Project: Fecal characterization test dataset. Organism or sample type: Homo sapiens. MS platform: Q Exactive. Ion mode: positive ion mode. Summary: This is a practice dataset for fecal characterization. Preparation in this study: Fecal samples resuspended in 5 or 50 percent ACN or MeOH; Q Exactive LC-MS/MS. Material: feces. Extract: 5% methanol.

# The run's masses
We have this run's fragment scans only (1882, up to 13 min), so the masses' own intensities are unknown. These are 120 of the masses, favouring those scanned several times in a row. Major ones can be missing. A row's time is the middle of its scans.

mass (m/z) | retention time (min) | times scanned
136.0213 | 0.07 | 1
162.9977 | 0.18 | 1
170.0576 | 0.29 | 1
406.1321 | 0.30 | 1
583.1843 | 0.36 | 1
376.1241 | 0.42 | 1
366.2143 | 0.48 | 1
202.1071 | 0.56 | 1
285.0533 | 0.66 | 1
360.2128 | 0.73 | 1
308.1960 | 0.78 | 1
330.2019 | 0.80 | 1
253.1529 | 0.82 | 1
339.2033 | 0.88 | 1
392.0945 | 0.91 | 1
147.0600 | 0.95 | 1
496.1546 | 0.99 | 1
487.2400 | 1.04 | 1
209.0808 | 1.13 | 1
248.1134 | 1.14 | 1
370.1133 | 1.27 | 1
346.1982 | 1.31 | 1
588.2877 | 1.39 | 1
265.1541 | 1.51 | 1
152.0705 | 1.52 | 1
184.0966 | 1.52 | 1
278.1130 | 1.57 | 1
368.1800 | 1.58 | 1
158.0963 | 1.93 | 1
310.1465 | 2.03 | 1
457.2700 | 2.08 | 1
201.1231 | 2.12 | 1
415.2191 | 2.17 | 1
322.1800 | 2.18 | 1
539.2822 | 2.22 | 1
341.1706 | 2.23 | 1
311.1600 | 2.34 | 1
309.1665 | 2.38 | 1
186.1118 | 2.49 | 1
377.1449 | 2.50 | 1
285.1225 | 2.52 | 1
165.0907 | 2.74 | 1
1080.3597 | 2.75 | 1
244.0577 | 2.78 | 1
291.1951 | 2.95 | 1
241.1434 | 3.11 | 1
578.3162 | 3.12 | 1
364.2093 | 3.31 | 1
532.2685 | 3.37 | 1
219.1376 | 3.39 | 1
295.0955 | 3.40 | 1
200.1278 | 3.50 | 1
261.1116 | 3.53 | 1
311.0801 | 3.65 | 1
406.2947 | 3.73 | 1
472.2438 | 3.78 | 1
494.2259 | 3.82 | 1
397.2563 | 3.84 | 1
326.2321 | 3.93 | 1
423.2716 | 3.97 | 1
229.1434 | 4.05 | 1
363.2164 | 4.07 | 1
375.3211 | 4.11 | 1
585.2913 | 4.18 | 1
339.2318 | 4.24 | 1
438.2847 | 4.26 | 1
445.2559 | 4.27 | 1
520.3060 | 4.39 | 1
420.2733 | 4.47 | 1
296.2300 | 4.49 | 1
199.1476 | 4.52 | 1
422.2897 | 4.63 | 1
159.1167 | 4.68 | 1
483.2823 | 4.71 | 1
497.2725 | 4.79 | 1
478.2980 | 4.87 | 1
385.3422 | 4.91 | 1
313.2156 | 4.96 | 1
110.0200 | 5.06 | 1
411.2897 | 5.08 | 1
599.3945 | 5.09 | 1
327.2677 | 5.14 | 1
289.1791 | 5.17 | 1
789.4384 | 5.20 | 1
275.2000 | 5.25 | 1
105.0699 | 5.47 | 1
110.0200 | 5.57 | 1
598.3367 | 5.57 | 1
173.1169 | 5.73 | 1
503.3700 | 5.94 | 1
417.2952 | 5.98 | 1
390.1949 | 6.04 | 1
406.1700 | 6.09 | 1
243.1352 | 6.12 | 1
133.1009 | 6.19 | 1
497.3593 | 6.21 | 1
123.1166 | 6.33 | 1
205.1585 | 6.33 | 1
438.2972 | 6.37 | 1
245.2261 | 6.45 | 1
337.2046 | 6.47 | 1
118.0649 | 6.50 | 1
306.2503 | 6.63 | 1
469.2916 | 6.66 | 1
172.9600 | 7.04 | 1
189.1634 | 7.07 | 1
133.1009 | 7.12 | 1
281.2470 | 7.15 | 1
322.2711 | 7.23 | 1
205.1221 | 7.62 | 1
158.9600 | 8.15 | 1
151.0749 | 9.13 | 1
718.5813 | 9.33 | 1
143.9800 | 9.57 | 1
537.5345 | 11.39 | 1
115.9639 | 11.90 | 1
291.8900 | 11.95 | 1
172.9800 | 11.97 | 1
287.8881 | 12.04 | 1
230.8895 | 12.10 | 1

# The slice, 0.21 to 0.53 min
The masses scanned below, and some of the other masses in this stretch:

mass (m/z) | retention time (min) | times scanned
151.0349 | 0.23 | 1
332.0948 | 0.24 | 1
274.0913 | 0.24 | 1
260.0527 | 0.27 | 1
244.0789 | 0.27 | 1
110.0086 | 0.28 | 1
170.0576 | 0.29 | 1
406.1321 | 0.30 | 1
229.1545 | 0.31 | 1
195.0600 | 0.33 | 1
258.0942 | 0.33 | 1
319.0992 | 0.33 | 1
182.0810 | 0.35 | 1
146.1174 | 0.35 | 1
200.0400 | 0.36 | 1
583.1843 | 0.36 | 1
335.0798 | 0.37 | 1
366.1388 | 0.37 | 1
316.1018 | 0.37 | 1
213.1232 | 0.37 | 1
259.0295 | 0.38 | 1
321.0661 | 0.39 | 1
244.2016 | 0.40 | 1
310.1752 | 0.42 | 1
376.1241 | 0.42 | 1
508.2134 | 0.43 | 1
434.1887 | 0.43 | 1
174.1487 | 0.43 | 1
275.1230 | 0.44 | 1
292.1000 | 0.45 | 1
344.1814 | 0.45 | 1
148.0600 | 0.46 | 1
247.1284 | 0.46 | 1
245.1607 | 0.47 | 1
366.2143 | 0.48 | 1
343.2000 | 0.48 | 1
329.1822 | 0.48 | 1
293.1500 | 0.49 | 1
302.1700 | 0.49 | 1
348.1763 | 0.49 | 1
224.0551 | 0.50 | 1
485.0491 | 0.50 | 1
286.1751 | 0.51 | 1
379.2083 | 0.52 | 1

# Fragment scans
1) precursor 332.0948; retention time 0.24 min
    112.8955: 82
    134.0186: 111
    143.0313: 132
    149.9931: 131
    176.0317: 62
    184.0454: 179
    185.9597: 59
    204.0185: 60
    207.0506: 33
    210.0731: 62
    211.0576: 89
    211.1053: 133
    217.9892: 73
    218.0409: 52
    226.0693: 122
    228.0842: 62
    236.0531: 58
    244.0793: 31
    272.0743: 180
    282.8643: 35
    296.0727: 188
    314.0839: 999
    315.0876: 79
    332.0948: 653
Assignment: Likely formula C11H19NO9 ([M+Na]+, ion C11H19NNaO9+).
Annotated peaks: 332.0948: C11H19NNaO9+ (precursor); 314.0839: C11H17NNaO8+ (H2O lost); 272.0743: C9H15NNaO7+ (C2H4O2 lost); 228.0842: C8H15NNaO5+; 226.0693: C8H13NNaO5+; 211.0576: C8H12NaO5+; 210.0731: C8H13NNaO4+; 184.0454: C4H10NO7+; 143.0313: C4H8NaO4+
Possible structures for C11H19NO9 [M+Na]+ (probability): N-acetylneuraminate, CC(=O)NC1C(O)CC(O)(C(=O)O)OC1C(O)C(O)CO (0.28); CC(=O)N(O)C1C(O)CC(O)(C(=O)O)OC1CC(O)CO (0.07); CC(=O)NC(O)(CC(=O)C(=O)O)CC(O)C(O)C(O)CO (0.07); CC(=O)NC1CC(O)(C(=O)O)OC(C(O)C(O)CO)C1O (0.06); CC(=O)NC1C(O)CC(O)(C(=O)O)OC(C(O)CO)C1O (0.04); not listed (0.48)

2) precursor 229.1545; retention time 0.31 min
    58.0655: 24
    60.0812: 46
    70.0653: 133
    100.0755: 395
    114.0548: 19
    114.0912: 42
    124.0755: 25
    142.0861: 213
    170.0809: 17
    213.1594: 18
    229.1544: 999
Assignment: The ion is C11H21N2O3+.
Annotated peaks: 229.1544: C11H21N2O3+ (precursor); 170.0809: C8H12NO3+ (C3H9N lost); 142.0861: C7H12NO2+ (C4H9NO lost); 124.0755: C7H10NO+; 114.0912: C6H12NO+; 114.0548: C5H8NO2+; 100.0755: C5H10NO+; 70.0653: C4H8N+; 60.0812: C3H10N+; 58.0655: C3H8N+
Possible structures (probability): Tmap, CC(C(=O)N1CCCC1C(=O)[O-])[N+](C)(C)C as [M]+ (0.23); C[N+](C)(C)CCC(=O)N1CCCC1C(=O)O as [M]+ (in silico) (0.03); not listed (0.74)

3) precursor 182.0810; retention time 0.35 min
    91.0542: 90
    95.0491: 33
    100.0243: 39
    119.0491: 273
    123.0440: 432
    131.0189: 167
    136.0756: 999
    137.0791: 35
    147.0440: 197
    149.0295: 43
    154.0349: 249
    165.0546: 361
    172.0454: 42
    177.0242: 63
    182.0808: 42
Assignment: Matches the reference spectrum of Tyrosine. Formula C9H11NO3, ion [M+H]+, structure NC(Cc1ccc(O)cc1)C(=O)O. Class: Organic acids and derivatives / Carboxylic acids and derivatives.
Annotated peaks: 182.0808: C9H12NO3+ (precursor); 165.0546: C9H9O3+ (NH3 lost); 147.0440: C9H7O2+ (H2O + NH3 lost); 136.0756: C8H10NO+ (CH2O2 lost); 123.0440: C7H7O2+ (C2H5NO lost); 119.0491: C8H7O+ (CH5NO2 lost); 95.0491: C6H7O+ (C3H5NO2 lost); 91.0542: C7H7+ (C2H5NO3 lost)

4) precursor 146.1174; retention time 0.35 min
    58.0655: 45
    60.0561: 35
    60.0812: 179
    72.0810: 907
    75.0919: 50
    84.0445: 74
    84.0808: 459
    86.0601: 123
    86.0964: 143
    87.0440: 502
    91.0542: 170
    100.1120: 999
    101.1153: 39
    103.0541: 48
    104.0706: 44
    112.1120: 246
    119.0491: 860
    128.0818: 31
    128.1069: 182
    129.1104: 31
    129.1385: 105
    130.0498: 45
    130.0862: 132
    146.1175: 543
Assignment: The ion is C7H16NO2+.
Annotated peaks: 146.1175: C7H16NO2+ (precursor); 130.0862: C6H12NO2+ (CH4 lost); 128.1069: C7H14NO+ (H2O lost); 104.0706: C4H10NO2+ (C3H6 lost); 100.1120: C6H14N+ (CH2O2 lost); 87.0440: C4H7O2+ (C3H9N lost); 86.0964: C5H12N+ (C2H4O2 lost); 86.0601: C4H8NO+ (C3H8O lost); 84.0808: C5H10N+ (C2H6O2 lost); 84.0445: C4H6NO+; 72.0810: C4H10N+ (C3H6O2 lost); 60.0812: C3H10N+ (C4H6O2 lost); 58.0655: C3H8N+ (C4H8O2 lost)

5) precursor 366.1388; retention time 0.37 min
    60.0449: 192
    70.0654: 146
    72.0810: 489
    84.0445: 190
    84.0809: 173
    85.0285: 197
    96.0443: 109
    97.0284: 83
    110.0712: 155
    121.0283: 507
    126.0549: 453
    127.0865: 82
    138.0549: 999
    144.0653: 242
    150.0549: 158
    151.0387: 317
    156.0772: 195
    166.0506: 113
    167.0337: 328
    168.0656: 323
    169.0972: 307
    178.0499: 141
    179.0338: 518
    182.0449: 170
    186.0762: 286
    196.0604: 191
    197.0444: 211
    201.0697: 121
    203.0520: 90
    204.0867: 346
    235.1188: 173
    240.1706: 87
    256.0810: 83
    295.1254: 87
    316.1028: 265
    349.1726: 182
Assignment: Likely formula C14H23NO10 ([M+H]+, ion C14H24NO10+).
Annotated peaks: 316.1028: C13H18NO8+; 256.0810: C11H14NO6+; 204.0867: C8H14NO5+; 197.0444: C9H9O5+; 196.0604: C9H10NO4+; 186.0762: C8H12NO4+; 182.0449: C8H8NO4+; 179.0338: C9H7O4+; 178.0499: C9H8NO3+; 168.0656: C8H10NO3+; 167.0337: C8H7O4+; 166.0506: C8H8NO3+; 151.0387: C8H7O3+; 150.0549: C8H8NO2+; 144.0653: C6H10NO3+; 138.0549: C7H8NO2+; 126.0549: C6H8NO2+; 121.0283: C7H5O2+; 97.0284: C5H5O2+; 96.0443: C5H6NO+; 85.0285: C4H5O2+; 84.0809: C5H10N+; 84.0445: C4H6NO+; 72.0810: C4H10N+; 70.0654: C4H8N+; 60.0449: C2H6NO+
Possible structures for C14H23NO10 [M+H]+ (probability): N-acetyl-9-O-acetyl-2-O-methyl-alpha-neuraminic acid, COC1(C(=O)O)CC(O)C(NC(C)=O)C(C(O)C(O)COC(C)=O)O1 (0.20); COC(CO)C(O)C1OC(O)(C(=O)O)CC(OC(C)=O)C1NC(C)=O (0.05); COC(COC(C)=O)C(O)C1OC(O)(C(=O)O)CC(O)C1NC(C)=O (0.03); not listed (0.72)

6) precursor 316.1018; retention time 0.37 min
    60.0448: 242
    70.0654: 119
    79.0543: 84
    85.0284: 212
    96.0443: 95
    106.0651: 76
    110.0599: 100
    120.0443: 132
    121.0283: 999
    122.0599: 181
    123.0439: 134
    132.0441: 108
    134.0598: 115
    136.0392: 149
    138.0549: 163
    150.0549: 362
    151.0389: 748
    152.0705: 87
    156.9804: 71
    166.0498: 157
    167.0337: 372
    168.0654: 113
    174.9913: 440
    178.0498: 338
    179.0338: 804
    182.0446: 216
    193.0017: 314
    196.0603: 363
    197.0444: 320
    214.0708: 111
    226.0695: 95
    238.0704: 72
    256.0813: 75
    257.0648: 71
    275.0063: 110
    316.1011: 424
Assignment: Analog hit: N-acetylneuraminate | CC(=O)NC1C(O)CC(O)(C(=O)O)OC1C(O)C(O)CO | [M+H-2H2O]+ | delta +42.0106 | +C2H2O. Ion formula C13H18NO8+. The scaffold is a hypothesis.
Annotated peaks: 316.1011: C13H18NO8+ (precursor); 257.0648: C11H13O7+ (C2H5NO lost); 256.0813: C11H14NO6+ (C2H4O2 lost); 238.0704: C11H12NO5+ (C2H6O3 lost); 214.0708: C9H12NO5+; 197.0444: C9H9O5+; 196.0603: C9H10NO4+; 182.0446: C8H8NO4+; 179.0338: C9H7O4+; 178.0498: C9H8NO3+; 168.0654: C8H10NO3+; 167.0337: C8H7O4+; 166.0498: C8H8NO3+; 152.0705: C8H10NO2+; 151.0389: C8H7O3+; 150.0549: C8H8NO2+; 138.0549: C7H8NO2+; 136.0392: C7H6NO2+; 132.0441: C8H6NO+; 123.0439: C7H7O2+; 122.0599: C7H8NO+; 121.0283: C7H5O2+; 120.0443: C7H6NO+; 110.0599: C6H8NO+; 106.0651: C7H8N+; 96.0443: C5H6NO+; 85.0284: C4H5O2+; 60.0448: C2H6NO+

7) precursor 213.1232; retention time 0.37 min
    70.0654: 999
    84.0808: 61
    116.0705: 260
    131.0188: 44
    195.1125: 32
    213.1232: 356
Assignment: The ion is C10H17N2O3+. Class: Carboxylic acids and derivatives.
Annotated peaks: 213.1232: C10H17N2O3+ (precursor); 116.0705: C5H10NO2+ (C5H7NO lost); 84.0808: C5H10N+; 70.0654: C4H8N+

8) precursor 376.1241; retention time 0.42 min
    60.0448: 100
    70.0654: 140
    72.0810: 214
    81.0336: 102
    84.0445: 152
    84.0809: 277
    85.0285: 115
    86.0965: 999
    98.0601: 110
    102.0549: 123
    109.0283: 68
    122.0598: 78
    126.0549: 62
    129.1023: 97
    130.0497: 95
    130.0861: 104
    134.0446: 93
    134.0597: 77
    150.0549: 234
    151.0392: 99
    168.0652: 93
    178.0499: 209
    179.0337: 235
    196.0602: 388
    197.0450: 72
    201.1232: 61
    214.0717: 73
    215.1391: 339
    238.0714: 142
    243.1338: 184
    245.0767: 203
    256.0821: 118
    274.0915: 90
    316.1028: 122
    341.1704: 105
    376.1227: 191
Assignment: The ion is C15H22NO10+.
Annotated peaks: 376.1227: C15H22NO10+ (precursor); 316.1028: C13H18NO8+ (C2H4O2 lost); 274.0915: C11H16NO7+; 256.0821: C11H14NO6+; 238.0714: C11H12NO5+; 214.0717: C9H12NO5+; 197.0450: C9H9O5+; 196.0602: C9H10NO4+; 179.0337: C9H7O4+; 178.0499: C9H8NO3+; 168.0652: C8H10NO3+; 151.0392: C8H7O3+; 150.0549: C8H8NO2+; 134.0597: C8H8NO+; 134.0446: C4H8NO4+; 130.0861: C6H12NO2+; 130.0497: C5H8NO3+; 126.0549: C6H8NO2+; 122.0598: C7H8NO+; 109.0283: C6H5O2+; 102.0549: C4H8NO2+; 98.0601: C5H8NO+; 86.0965: C5H12N+; 85.0285: C4H5O2+; 84.0809: C5H10N+; 84.0445: C4H6NO+; 81.0336: C5H5O+; 72.0810: C4H10N+; 70.0654: C4H8N+; 60.0448: C2H6NO+
Possible structures (probability): CC(=O)NC1C(O)CC(O)(C(=O)O)OC1C(OC(C)=O)C(O)COC(C)=O as [M+H-H2O]+ (0.07); CC(=O)NC1C(OC(C)=O)CC2(O)OC1C(C(O)COC(C)=O)OC2=O as [M+H]+ (0.03); not listed (0.90)

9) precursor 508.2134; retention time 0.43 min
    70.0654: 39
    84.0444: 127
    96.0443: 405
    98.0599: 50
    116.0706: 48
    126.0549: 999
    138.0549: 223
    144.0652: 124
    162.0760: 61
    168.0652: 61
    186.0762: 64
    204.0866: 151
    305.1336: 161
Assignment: Likely formula C20H33N3O12 ([M+H]+, ion C20H34N3O12+).
Annotated peaks: 305.1336: C12H21N2O7+; 204.0866: C8H14NO5+; 186.0762: C8H12NO4+; 168.0652: C8H10NO3+; 162.0760: C6H12NO4+; 144.0652: C6H10NO3+; 138.0549: C7H8NO2+; 126.0549: C6H8NO2+; 116.0706: C5H10NO2+; 98.0599: C5H8NO+; 96.0443: C5H6NO+; 84.0444: C4H6NO+
Possible structures (probability): (NAG)(MUR)-A, CC(=O)NC1C(OC2C(CO)OC(O)C(N)C2OC(C)C(=O)NC(C)C(=O)O)OC(CO)C(O)C1O as [M+H-H2O]+ (0.09); CC(=O)NC1C(O)OC(CO)C(O)C1OC(C)C(=O)NC(C)C(=O)NC(CCCC(=O)O)C(=O)O as [M+H]+ (in silico) (0.05); CC(=O)NC1C(OC2C3COC(O3)C(N)C2OC(C)C(=O)NC(C)C(=O)O)OC(CO)C(O)C1O as [M+H]+ (in silico) (0.04); (G)(NAM)-A, CC(=O)NC1C(O)OC(CO)C(OC2OC(CO)C(O)C(O)C2N)C1OC(C)C(=O)NC(C)C(=O)O as [M+H-H2O]+ (0.03); not listed (0.79)

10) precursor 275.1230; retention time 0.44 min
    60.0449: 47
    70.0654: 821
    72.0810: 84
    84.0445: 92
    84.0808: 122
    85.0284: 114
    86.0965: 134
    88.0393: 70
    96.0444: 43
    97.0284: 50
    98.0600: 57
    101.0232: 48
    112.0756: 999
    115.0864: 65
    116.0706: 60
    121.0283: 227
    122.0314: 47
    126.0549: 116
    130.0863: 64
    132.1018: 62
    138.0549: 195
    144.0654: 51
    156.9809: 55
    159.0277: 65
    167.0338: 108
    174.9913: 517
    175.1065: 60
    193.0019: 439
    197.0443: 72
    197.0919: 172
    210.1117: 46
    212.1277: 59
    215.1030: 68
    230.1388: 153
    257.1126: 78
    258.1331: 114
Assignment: Likely formula C11H18N2O6 ([M+H]+, ion C11H19N2O6+). Class: Carboxylic acids and derivatives.
Annotated peaks: 257.1126: C11H17N2O5+ (H2O lost); 215.1030: C9H15N2O4+ (C2H4O2 lost); 197.0919: C9H13N2O3+ (C2H6O3 lost); 197.0443: C9H9O5+; 167.0338: C8H7O4+; 144.0654: C6H10NO3+; 138.0549: C7H8NO2+; 132.1018: C6H14NO2+; 130.0863: C6H12NO2+; 126.0549: C6H8NO2+; 121.0283: C7H5O2+; 116.0706: C5H10NO2+; 115.0864: C5H11N2O+; 112.0756: C6H10NO+; 101.0232: C4H5O3+; 98.0600: C5H8NO+; 97.0284: C5H5O2+; 96.0444: C5H6NO+; 88.0393: C3H6NO2+; 86.0965: C5H12N+; 85.0284: C4H5O2+; 84.0808: C5H10N+; 84.0445: C4H6NO+; 72.0810: C4H10N+; 70.0654: C4H8N+; 60.0449: C2H6NO+
Possible structures for C11H18N2O6 [M+H]+ (probability): CC(=O)NCCCC(NC(=O)CCC(=O)O)C(=O)O (in silico) (0.07); CC(=O)NC(CCCNC(=O)CCC(=O)O)C(=O)O (in silico) (0.05); not listed (0.88)

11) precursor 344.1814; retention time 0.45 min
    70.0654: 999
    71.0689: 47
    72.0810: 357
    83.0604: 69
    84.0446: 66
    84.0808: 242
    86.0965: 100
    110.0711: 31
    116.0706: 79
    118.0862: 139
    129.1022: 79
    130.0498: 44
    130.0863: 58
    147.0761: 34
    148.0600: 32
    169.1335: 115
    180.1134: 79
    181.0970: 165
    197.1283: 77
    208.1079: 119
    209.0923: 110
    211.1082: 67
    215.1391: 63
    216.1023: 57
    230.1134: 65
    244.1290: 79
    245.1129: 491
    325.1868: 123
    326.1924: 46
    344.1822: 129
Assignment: Likely formula C15H25N3O6 ([M+H]+, ion C15H26N3O6+).
Annotated peaks: 344.1822: C15H26N3O6+ (precursor); 245.1129: C10H17N2O5+ (C5H9NO lost); 244.1290: C10H18N3O4+; 230.1134: C9H16N3O4+; 216.1023: C13H14NO2+; 215.1391: C10H19N2O3+; 211.1082: C10H15N2O3+; 209.0923: C10H13N2O3+; 208.1079: C10H14N3O2+; 197.1283: C10H17N2O2+; 181.0970: C9H13N2O2+; 180.1134: C9H14N3O+; 169.1335: C9H17N2O+; 130.0863: C6H12NO2+; 130.0498: C5H8NO3+; 129.1022: C6H13N2O+; 118.0862: C5H12NO2+; 116.0706: C5H10NO2+; 86.0965: C5H12N+; 84.0808: C5H10N+; 84.0446: C4H6NO+; 83.0604: C4H7N2+; 72.0810: C4H10N+; 70.0654: C4H8N+

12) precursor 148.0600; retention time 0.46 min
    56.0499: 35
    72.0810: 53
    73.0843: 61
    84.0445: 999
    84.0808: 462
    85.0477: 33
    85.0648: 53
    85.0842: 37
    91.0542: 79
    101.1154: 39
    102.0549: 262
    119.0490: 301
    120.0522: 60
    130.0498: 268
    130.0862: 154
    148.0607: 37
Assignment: [M+H]+ of C5H9NO4: glutamic acid, NC(CCC(=O)O)C(=O)O. Class: Carboxylic acids and derivatives.
Annotated peaks: 148.0607: C5H10NO4+ (precursor); 130.0498: C5H8NO3+ (H2O lost); 102.0549: C4H8NO2+ (CH2O2 lost); 84.0445: C4H6NO+ (CH2O2 + H2O lost)
Possible structures for C5H9NO4 [M+H]+ (probability): glutamic acid, NC(CCC(=O)O)C(=O)O (0.93); not listed (0.07)

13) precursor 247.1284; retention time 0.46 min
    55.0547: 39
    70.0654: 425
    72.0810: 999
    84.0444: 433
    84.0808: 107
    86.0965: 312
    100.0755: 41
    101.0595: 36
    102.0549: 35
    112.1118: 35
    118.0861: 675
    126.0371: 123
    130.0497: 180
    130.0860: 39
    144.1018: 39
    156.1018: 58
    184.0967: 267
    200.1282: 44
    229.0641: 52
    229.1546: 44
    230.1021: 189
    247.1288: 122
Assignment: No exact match. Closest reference: gamma-Glutamylleucine, CC(C)CC(NC(=O)CCC(N)C(=O)O)C(=O)O ([M+H]+ 261.1445), shifted by -14.0157 (-CH2). Likely C10H18N2O5, observed as [M+H]+. The formula is firmer than the structure.
Annotated peaks: 247.1288: C10H19N2O5+ (precursor); 230.1021: C10H16NO5+ (NH3 lost); 184.0967: C9H14NO3+ (CH5NO2 lost); 156.1018: C8H14NO2+ (C2H5NO3 lost); 130.0497: C5H8NO3+; 118.0861: C5H12NO2+; 102.0549: C4H8NO2+; 86.0965: C5H12N+; 84.0444: C4H6NO+; 72.0810: C4H10N+

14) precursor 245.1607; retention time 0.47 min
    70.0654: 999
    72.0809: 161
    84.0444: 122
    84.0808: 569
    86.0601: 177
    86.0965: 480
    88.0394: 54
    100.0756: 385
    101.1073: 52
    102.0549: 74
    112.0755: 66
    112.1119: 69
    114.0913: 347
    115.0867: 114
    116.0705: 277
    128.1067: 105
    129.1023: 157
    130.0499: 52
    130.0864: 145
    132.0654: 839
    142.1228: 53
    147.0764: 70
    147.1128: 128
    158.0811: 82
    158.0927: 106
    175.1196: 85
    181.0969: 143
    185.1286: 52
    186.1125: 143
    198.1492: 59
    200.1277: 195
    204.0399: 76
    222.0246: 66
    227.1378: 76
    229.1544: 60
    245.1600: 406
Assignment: Likely formula C10H20N4O3 ([M+H]+, ion C10H21N4O3+). Class: Carboxylic acids and derivatives.
Annotated peaks: 245.1600: C10H21N4O3+ (precursor); 186.1125: C9H16NO3+ (CH5N3 lost); 185.1286: C9H17N2O2+ (CH4N2O lost); 181.0969: C9H13N2O2+; 175.1196: C6H15N4O2+ (C4H6O lost); 158.0927: C6H12N3O2+ (C4H9NO lost); 158.0811: C7H12NO3+ (C3H9N3 lost); 147.1128: C6H15N2O2+ (C4H6N2O lost); 147.0764: C5H11N2O3+ (C5H10N2 lost); 142.1228: C8H16NO+; 132.0654: C5H10NO3+; 130.0864: C6H12NO2+; 130.0499: C5H8NO3+; 129.1023: C6H13N2O+; 128.1067: C7H14NO+; 116.0705: C5H10NO2+; 115.0867: C5H11N2O+; 114.0913: C6H12NO+; 112.1119: C7H14N+; 112.0755: C6H10NO+; 102.0549: C4H8NO2+; 101.1073: C5H13N2+; 100.0756: C5H10NO+; 88.0394: C3H6NO2+; 86.0965: C5H12N+; 86.0601: C4H8NO+; 84.0808: C5H10N+; 84.0444: C4H6NO+; 72.0809: C4H10N+; 70.0654: C4H8N+

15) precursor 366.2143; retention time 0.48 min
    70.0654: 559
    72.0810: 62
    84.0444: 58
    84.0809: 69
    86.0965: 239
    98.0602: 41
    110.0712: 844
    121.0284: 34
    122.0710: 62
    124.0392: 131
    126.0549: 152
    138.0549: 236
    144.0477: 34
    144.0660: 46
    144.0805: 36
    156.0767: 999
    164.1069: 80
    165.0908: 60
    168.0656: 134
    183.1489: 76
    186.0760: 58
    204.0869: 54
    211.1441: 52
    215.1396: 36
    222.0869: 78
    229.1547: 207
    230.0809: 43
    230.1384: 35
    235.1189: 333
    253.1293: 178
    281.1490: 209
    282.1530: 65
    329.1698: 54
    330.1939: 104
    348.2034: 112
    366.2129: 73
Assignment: Likely formula C17H27N5O4 ([M+H]+, ion C17H28N5O4+).
Annotated peaks: 366.2129: C17H28N5O4+ (precursor); 348.2034: C17H26N5O3+ (H2O lost); 281.1490: C14H21N2O4+ (C3H7N3 lost); 253.1293: C11H17N4O3+; 235.1189: C11H15N4O2+; 229.1547: C11H21N2O3+; 222.0869: C10H12N3O3+; 211.1441: C11H19N2O2+; 186.0760: C8H12NO4+; 183.1489: C10H19N2O+; 168.0656: C8H10NO3+; 165.0908: C10H13O2+; 164.1069: C10H14NO+; 156.0767: C6H10N3O2+; 144.0660: C6H10NO3+; 138.0549: C7H8NO2+; 126.0549: C6H8NO2+; 124.0392: C6H6NO2+; 122.0710: C6H8N3+; 110.0712: C5H8N3+; 98.0602: C5H8NO+; 86.0965: C5H12N+; 84.0809: C5H10N+; 84.0444: C4H6NO+; 72.0810: C4H10N+; 70.0654: C4H8N+
Possible structures for C17H27N5O4 [M+H]+ (probability): CC(C)CC(N)C(=O)N1CCCC1C(=O)NC(Cc1cnc[nH]1)C(=O)O (0.49); CCC(C)C(N)C(=O)N1CCCC1C(=O)NC(Cc1cnc[nH]1)C(=O)O (0.06); not listed (0.45)

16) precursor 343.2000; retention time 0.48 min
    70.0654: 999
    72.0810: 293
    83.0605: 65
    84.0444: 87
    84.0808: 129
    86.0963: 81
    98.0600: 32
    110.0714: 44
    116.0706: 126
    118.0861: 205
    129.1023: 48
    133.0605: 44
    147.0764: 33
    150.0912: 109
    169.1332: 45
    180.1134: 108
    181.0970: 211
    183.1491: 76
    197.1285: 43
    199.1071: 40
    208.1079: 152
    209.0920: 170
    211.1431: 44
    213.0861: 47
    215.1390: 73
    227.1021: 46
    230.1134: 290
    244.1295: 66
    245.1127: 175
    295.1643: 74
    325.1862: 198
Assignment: Tentative formulas, best first: C20H27N2O3+, score 0.53. The first would be C20H26N2O3 as [M+H]+. Under C20H27N2O3+: assigned product ions: 215.1390 C10H19N2O3+, 211.1431 C11H19N2O2+, 209.0920 C10H13N2O3+, 199.1071 C9H15N2O3+, 197.1285 C10H17N2O2+, 183.1491 C10H19N2O+, 181.0970 C9H13N2O2+, 169.1332 C9H17N2O+, 150.0912 C9H12NO+, 133.0605 C4H9N2O3+, 129.1023 C6H13N2O+, 118.0861 C5H12NO2+, 116.0706 C5H10NO2+, 86.0963 C5H12N+, 84.0808 C5H10N+, 84.0444 C4H6NO+, 83.0605 C4H7N2+, 72.0810 C4H10N+, 70.0654 C4H8N+.

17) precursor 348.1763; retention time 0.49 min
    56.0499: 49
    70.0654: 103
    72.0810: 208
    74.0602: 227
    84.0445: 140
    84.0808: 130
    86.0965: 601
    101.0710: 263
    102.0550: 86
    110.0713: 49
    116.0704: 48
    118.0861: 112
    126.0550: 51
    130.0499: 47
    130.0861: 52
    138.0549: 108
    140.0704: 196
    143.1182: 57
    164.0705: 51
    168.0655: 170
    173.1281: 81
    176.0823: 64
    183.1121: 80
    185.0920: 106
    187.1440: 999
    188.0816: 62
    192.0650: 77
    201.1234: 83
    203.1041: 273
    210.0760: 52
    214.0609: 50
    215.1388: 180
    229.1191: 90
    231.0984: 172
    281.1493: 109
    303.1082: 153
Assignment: Likely formula C14H25N3O7 ([M+H]+, ion C14H26N3O7+). Class: Polypeptides.
Annotated peaks: 231.0984: C9H15N2O5+; 229.1191: C10H17N2O4+; 215.1388: C10H19N2O3+; 201.1234: C9H17N2O3+; 188.0816: C10H10N3O+; 187.1440: C9H19N2O2+; 185.0920: C8H13N2O3+; 183.1121: C9H15N2O2+; 176.0823: C9H10N3O+; 173.1281: C8H17N2O2+; 168.0655: C8H10NO3+; 164.0705: C9H10NO2+; 143.1182: C7H15N2O+; 140.0704: C7H10NO2+; 138.0549: C7H8NO2+; 130.0861: C6H12NO2+; 130.0499: C5H8NO3+; 126.0550: C6H8NO2+; 118.0861: C5H12NO2+; 116.0704: C5H10NO2+; 110.0713: C5H8N3+; 102.0550: C4H8NO2+; 101.0710: C4H9N2O+; 86.0965: C5H12N+; 84.0808: C5H10N+; 84.0445: C4H6NO+; 74.0602: C3H8NO+; 72.0810: C4H10N+; 70.0654: C4H8N+; 56.0499: C3H6N+
Possible structures for C14H25N3O7 [M+H]+ (probability): Leu-Ser-Glu, CC(C)CC(N)C(=O)NC(CO)C(=O)NC(CCC(=O)O)C(=O)O (0.14); not listed (0.86)

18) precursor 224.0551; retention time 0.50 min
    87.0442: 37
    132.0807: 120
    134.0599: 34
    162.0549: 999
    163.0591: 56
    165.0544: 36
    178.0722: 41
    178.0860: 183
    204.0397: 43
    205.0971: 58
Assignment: Likely formula C10H9NO5 ([M+H]+, ion C10H10NO5+).
Annotated peaks: 162.0549: C9H8NO2+ (CH2O3 lost)
Possible structures for C10H9NO5 [M+H]+ (probability): 2,3-dihydro-3,5-dihydroxy-2-oxo-3-indoleacetic acid, O=C(O)CC1(O)C(=O)Nc2ccc(O)cc21 (0.40); CC1(OC(=O)O)CC2=CC(=O)C(=O)C=C2N1 (0.05); 4,6-dihydroxy-2-oxo-1,3-dihydroquinoline-4-carboxylic acid, O=C1CC(O)(C(=O)O)c2cc(O)ccc2N1 (0.04); not listed (0.51)

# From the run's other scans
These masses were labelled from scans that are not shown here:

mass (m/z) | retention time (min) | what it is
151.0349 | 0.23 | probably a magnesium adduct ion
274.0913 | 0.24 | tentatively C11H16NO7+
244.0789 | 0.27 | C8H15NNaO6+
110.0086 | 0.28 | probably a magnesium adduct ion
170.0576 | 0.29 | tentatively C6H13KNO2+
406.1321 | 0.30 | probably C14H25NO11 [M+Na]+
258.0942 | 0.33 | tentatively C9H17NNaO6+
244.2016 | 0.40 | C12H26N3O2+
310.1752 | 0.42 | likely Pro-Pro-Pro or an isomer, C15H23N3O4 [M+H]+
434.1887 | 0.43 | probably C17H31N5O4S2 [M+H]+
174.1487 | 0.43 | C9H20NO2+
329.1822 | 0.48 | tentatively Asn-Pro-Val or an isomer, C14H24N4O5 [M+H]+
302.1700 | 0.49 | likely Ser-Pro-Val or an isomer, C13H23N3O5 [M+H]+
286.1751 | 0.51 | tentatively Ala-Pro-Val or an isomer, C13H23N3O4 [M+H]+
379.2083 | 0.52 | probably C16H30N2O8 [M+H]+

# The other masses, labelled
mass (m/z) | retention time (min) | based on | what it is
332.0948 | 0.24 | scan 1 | probably C11H19NO9 [M+Na]+
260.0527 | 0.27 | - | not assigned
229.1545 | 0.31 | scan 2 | C11H21N2O3+
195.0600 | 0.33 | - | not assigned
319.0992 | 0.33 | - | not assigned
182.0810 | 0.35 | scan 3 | putatively Tyrosine, C9H11NO3 [M+H]+
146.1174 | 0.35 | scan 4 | C7H16NO2+
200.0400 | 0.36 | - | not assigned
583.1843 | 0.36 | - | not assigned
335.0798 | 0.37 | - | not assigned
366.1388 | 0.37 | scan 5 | probably C14H23NO10 [M+H]+
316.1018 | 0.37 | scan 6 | C13H18NO8+
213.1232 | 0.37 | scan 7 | C10H17N2O3+
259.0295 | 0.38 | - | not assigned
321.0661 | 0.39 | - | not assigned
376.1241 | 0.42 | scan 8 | C15H22NO10+
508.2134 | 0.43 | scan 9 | probably C20H33N3O12 [M+H]+
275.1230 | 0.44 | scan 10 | probably C11H18N2O6 [M+H]+
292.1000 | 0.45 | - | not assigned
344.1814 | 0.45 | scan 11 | probably C15H25N3O6 [M+H]+
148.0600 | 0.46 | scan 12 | glutamic acid, C5H9NO4 [M+H]+
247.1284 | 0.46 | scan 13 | probably C10H18N2O5 [M+H]+
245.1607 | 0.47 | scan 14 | probably C10H20N4O3 [M+H]+
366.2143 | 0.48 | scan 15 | probably C17H27N5O4 [M+H]+
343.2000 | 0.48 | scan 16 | not assigned
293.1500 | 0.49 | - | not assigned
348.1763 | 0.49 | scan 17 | probably C14H25N3O7 [M+H]+
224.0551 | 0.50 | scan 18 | probably C10H9NO5 [M+H]+
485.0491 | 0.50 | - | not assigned